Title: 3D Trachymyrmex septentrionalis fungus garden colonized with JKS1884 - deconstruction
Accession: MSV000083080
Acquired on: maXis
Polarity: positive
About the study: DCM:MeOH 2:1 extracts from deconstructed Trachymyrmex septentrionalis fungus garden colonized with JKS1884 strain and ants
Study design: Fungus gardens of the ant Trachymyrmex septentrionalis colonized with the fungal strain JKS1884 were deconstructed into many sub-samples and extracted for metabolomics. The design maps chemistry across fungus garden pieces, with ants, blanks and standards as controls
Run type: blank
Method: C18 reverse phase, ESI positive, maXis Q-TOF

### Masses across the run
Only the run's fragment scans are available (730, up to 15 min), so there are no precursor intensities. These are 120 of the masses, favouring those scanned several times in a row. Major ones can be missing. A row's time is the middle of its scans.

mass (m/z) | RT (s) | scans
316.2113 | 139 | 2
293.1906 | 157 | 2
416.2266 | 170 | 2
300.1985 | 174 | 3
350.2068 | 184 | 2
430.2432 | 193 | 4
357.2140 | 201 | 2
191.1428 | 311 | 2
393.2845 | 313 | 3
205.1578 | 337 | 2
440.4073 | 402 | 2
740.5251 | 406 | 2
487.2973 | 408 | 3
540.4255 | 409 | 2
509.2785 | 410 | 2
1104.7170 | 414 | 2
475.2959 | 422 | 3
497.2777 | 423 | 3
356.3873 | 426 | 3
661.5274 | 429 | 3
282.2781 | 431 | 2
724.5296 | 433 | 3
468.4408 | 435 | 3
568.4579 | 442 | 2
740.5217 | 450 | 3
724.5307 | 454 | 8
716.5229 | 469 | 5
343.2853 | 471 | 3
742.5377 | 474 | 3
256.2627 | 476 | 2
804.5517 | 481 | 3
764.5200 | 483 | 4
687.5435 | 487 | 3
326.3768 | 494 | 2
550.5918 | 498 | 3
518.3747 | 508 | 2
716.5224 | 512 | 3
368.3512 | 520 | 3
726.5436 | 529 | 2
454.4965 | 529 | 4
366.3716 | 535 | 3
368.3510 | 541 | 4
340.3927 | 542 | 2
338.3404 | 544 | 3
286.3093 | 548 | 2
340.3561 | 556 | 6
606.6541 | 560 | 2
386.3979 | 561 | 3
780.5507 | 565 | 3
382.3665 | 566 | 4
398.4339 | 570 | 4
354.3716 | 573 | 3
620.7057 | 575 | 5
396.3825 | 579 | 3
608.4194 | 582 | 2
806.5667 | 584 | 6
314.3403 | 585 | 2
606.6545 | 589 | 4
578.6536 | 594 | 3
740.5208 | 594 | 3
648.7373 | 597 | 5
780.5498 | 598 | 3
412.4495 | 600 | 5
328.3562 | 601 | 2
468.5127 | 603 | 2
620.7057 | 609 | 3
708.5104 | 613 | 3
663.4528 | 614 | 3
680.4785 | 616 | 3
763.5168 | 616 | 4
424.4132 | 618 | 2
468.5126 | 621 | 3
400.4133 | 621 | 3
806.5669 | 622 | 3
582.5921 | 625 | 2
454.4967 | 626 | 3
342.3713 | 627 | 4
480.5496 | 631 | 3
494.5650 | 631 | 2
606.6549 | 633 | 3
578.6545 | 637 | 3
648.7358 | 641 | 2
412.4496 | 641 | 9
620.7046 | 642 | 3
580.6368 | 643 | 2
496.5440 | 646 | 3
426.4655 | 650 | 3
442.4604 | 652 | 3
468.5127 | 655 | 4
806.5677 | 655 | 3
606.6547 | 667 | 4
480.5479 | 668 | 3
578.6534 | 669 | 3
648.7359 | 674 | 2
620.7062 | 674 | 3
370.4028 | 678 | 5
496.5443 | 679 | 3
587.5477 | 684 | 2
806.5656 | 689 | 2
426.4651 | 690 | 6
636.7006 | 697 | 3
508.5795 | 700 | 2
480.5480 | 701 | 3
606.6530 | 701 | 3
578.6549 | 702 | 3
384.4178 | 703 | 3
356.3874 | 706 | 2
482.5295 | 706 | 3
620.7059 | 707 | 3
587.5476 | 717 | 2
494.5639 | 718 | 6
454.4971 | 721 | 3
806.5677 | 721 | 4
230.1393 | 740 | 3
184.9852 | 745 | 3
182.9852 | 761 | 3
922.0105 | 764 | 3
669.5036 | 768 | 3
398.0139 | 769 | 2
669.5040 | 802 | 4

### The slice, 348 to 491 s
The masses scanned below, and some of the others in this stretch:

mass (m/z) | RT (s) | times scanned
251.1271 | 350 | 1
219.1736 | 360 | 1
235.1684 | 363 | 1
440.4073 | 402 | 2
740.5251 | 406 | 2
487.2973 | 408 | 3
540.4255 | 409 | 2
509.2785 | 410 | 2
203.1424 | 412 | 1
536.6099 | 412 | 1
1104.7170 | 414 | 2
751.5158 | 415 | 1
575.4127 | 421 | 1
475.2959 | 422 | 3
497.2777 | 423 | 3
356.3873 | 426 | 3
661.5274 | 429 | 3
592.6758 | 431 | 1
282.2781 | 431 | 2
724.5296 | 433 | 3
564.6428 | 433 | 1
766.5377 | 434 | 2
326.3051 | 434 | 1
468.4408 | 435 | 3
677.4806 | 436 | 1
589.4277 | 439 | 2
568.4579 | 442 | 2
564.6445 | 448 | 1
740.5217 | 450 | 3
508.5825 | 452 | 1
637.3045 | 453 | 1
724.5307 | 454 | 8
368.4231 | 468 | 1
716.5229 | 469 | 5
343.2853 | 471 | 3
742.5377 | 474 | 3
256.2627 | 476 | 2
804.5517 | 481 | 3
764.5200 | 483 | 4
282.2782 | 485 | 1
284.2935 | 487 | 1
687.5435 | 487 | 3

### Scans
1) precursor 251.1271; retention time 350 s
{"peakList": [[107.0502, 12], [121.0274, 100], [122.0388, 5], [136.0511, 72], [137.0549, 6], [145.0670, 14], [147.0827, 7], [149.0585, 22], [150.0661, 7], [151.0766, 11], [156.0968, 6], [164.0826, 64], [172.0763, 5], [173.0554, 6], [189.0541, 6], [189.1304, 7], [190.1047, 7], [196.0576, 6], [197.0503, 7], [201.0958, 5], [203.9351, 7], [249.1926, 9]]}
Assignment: Low-mass fragments fit 107.0502 C7H7O+. No confident formula. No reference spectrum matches.

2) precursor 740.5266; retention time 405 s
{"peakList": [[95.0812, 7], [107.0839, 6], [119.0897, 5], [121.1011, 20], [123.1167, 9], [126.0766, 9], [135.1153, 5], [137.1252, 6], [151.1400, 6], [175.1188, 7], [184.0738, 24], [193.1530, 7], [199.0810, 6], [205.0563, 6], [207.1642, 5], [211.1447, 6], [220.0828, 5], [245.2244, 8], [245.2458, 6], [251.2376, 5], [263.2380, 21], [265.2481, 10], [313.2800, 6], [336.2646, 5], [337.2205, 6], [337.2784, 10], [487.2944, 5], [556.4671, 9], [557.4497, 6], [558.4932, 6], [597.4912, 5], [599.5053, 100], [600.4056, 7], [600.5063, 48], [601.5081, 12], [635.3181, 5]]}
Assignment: Low-mass fragments fit 123.1167 C9H15+, 121.1011 C9H13+. No confident formula. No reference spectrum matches.

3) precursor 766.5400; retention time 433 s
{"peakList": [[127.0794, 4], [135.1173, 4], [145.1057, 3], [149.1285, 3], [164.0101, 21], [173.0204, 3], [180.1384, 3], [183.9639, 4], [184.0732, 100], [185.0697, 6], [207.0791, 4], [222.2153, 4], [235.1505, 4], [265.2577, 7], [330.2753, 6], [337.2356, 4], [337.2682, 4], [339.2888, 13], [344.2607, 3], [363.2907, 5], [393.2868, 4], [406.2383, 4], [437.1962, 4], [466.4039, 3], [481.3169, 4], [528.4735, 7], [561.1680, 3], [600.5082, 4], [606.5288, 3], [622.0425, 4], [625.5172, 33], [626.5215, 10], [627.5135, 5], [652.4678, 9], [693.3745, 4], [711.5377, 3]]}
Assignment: Best ion formula, uncertain: C43H77NO8P+. Class: Glycerophospholipids. A better scan would help confirm this.
Peaks: 652.4678: C37H67NO6P+ (loss of C6H10O2); 627.5135: C37H72O5P+ (loss of C6H5NO3); 363.2907: C23H39O3+; 339.2888: C21H39O3+; 207.0791: C8H16O4P+; 184.0732: C5H15NO4P+; 183.9639: C2H3NO7P+; 164.0101: C4H7NO4P+

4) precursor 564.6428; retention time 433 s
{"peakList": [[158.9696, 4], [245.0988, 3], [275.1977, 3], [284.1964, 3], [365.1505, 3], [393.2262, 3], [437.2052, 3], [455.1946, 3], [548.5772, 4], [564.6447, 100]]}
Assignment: Best ion formula, uncertain: C39H82N+. A better scan would help confirm this.

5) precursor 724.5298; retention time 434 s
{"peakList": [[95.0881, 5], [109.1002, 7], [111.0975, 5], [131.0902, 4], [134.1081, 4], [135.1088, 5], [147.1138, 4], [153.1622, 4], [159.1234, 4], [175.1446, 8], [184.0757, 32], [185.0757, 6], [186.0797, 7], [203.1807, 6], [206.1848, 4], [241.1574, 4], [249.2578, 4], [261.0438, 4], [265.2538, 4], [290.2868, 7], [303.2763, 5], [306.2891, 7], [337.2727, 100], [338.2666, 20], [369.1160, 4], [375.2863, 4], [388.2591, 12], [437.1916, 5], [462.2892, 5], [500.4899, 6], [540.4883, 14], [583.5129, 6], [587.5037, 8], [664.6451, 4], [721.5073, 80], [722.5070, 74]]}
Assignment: Best ion formula, uncertain: C41H75NO7P+. A better scan would help confirm this.

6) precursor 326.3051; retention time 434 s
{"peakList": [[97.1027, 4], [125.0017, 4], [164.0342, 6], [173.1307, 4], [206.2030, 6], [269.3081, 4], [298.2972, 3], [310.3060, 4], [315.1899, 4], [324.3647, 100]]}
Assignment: The ion is C20H40NO2+. Much of the strong signal is not assigned to this ion.

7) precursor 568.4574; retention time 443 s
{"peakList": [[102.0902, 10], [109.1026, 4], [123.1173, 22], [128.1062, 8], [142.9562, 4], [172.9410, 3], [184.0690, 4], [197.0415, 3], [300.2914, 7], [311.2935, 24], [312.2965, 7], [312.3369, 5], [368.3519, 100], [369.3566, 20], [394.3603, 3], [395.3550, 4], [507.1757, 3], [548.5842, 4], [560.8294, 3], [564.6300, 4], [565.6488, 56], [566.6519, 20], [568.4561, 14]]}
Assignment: C33H62NO6+; most likely C33H61NO6 as [M+H]+. No structure assigned. A better scan would help confirm this.
Structure candidates for C33H61NO6 [M+H]+, most likely first: CCCCCCCCCCCCCCCCCC(=O)OCCN1C(C)(C)CC(OC(=O)CCC(=O)O)CC1(C)C (in silico) (0.18); not listed (0.82)
Peaks: 568.4561: C33H62NO6+ (precursor); 368.3519: C23H46NO2+; 311.2935: C20H39O2+; 300.2914: C18H38NO2+; 123.1173: C9H15+

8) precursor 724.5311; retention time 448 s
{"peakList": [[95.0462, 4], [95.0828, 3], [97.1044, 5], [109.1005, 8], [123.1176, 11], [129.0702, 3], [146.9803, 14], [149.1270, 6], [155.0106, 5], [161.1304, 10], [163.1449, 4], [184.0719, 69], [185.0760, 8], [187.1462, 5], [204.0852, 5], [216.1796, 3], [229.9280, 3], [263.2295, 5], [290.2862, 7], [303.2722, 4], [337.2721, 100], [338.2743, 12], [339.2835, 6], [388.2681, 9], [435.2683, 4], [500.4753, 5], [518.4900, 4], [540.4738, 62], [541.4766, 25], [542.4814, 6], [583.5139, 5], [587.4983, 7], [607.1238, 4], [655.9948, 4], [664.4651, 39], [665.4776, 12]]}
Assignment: Best ion formula, uncertain: C41H75NO7P+. A better scan would help confirm this.

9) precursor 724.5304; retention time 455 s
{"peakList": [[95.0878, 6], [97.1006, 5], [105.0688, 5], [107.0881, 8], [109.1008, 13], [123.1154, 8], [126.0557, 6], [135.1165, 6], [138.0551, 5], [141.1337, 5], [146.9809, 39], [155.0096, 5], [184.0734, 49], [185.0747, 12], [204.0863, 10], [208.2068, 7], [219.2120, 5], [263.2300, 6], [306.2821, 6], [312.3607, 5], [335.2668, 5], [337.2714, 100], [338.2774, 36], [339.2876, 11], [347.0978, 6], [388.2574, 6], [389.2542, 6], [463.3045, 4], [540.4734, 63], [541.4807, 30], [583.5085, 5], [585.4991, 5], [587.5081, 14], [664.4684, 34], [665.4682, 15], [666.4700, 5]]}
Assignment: Low-mass fragments fit 135.1165 C10H15+, 126.0557 C6H8NO2+, 109.1008 C8H13+, 97.1006 C7H13+. No confident formula. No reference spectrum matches.

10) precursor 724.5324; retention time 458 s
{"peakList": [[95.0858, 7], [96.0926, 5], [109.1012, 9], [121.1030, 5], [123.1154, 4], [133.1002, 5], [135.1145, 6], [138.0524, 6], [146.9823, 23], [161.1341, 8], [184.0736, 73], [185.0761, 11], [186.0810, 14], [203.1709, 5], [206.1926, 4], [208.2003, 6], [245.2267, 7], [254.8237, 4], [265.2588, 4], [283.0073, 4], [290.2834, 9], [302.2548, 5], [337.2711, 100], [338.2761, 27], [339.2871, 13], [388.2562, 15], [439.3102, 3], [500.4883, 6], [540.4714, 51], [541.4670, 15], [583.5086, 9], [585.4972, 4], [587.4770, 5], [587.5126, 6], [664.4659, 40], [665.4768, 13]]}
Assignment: Low-mass fragments fit 109.1012 C8H13+, 95.0858 C7H11+. No confident formula. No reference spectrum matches.

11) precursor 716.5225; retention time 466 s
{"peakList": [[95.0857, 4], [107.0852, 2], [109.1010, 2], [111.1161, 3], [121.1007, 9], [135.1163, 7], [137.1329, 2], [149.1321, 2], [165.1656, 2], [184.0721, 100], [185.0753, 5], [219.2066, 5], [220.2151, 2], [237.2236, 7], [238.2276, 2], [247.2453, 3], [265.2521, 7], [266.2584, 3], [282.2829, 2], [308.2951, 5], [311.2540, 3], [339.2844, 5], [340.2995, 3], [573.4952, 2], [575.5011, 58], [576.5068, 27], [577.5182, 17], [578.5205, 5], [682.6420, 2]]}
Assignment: The ion is C39H75NO8P+. A better scan would help confirm this.

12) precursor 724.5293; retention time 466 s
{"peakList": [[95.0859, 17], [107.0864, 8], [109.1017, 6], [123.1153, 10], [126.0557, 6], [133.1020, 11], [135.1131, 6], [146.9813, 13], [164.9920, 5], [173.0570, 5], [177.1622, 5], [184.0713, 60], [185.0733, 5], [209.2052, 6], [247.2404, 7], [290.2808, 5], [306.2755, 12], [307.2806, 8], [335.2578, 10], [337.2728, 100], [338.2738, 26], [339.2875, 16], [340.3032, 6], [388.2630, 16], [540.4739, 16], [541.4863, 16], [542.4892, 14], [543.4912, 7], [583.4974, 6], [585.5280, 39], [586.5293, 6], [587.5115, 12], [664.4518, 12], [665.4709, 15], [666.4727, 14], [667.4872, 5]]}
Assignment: Low-mass fragments fit 135.1131 C5H15N2O2+, 133.1020 C10H13+, 126.0557 C6H8NO2+, 109.1017 C8H13+, 107.0864 C8H11+, 95.0859 C7H11+. No confident formula. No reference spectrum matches.

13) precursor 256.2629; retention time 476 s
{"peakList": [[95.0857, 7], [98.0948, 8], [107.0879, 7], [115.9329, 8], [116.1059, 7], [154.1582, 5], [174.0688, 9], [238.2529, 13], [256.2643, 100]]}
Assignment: Best ion formula, uncertain: C16H34NO+.

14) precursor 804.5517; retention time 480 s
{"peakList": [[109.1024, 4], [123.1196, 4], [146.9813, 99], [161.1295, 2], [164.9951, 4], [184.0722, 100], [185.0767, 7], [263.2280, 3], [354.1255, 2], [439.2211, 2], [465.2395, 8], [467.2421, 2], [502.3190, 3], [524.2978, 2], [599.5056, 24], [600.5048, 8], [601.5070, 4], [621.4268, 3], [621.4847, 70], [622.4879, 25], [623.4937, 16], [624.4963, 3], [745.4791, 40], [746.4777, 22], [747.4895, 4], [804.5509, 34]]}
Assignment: The ion is C44H80NNaO8P+. Class: Glycerophospholipids.
Peaks: 804.5509: C44H80NNaO8P+ (precursor); 746.4777: C40H70NNaO8P+ (loss of C4H10); 745.4791: C41H71NaO8P+ (loss of C3H9N); 599.5056: C39H67O4+; 146.9813: C2H5NaO4P+

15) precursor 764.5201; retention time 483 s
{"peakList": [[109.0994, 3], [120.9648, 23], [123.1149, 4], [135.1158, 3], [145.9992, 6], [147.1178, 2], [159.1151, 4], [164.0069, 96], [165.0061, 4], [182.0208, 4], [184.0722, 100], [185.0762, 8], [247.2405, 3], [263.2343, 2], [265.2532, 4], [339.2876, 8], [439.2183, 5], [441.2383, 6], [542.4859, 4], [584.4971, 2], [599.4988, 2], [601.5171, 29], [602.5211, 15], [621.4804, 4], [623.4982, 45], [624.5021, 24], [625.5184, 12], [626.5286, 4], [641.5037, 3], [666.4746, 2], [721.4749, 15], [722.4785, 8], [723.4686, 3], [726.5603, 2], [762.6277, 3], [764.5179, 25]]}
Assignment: The ion is C41H76NNaO8P+. Another ion of the same compound would help confirm this.

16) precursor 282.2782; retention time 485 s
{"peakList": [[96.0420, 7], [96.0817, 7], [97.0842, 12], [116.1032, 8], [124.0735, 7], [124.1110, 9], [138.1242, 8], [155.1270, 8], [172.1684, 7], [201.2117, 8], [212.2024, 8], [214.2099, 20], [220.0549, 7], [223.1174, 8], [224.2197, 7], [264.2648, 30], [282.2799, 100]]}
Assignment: Best ion formula, uncertain: C18H36NO+.

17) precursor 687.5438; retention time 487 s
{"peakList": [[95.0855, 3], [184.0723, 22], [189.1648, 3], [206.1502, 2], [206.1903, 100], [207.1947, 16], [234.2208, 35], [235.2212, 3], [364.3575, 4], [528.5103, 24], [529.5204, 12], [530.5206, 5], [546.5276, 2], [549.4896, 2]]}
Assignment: Probably PE-Cer 36:2;O2, C38H75N2O6P, as [M+H]+.
Peaks: 364.3575: C24H46NO+; 234.2208: C16H28N+; 206.1903: C14H24N+

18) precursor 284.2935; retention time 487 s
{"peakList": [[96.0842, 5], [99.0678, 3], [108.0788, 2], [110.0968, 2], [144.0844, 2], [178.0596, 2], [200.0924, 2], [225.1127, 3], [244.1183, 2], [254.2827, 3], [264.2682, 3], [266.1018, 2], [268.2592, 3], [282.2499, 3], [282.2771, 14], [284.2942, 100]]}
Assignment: The ion is C18H38NO+. A better scan would help confirm this.

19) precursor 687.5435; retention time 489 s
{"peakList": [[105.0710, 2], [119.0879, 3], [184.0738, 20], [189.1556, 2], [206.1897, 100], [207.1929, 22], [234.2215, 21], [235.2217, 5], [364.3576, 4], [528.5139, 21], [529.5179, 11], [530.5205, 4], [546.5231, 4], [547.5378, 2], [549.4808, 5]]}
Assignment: Probably PE-Cer 36:2;O2, C38H75N2O6P, as [M+H]+.
Peaks: 528.5139: C36H66NO+; 234.2215: C16H28N+; 206.1897: C14H24N+; 184.0738: C5H15NO4P+

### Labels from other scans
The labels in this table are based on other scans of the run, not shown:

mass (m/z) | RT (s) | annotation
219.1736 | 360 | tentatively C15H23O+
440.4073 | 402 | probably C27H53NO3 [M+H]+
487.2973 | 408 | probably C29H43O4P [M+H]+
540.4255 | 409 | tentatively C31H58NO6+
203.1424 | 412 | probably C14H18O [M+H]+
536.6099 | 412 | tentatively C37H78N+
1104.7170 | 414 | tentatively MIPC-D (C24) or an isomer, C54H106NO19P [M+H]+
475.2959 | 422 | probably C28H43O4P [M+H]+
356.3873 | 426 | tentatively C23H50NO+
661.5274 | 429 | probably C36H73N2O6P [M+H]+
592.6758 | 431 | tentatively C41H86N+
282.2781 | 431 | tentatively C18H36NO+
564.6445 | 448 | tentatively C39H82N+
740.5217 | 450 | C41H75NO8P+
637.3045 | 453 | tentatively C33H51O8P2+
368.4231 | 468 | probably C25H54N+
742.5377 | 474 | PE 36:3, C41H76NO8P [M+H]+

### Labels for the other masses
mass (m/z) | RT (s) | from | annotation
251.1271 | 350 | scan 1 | unknown
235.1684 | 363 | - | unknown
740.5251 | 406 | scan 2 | unknown
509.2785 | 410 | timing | probably [M+Na]+ of the molecule that gives 487.2973 (C29H43O4P)
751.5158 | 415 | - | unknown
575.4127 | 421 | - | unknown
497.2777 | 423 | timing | probably [M+Na]+ of the molecule that gives 475.2959 (C28H43O4P)
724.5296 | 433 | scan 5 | tentatively C41H75NO7P+
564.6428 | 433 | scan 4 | tentatively C39H82N+
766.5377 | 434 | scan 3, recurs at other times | tentatively C43H77NO8P+ (perhaps background, or a peak's tail)
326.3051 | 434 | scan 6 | probably C20H40NO2+ (the spectrum may be mixed)
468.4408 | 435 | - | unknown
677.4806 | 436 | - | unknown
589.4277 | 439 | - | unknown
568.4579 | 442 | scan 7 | probably C33H61NO6 [M+H]+
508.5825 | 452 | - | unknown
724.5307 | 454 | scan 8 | tentatively C41H75NO7P+
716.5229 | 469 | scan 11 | probably C39H75NO8P+
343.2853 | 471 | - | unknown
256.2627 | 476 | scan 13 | tentatively C16H34NO+
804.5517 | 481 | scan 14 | C44H80NNaO8P+
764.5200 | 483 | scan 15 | probably C41H76NNaO8P+
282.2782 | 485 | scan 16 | tentatively C18H36NO+
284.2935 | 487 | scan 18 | probably C18H38NO+
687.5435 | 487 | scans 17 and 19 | likely PE-Cer 36:2;O2, C38H75N2O6P [M+H]+

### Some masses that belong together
- At 408 s, 2 masses probably come from one molecule, C29H43O4P: 487.2973 [M+H]+ and 509.2785 [M+Na]+.
- At 422 s, 2 masses probably come from one molecule, C28H43O4P: 475.2959 [M+H]+ and 497.2777 [M+Na]+.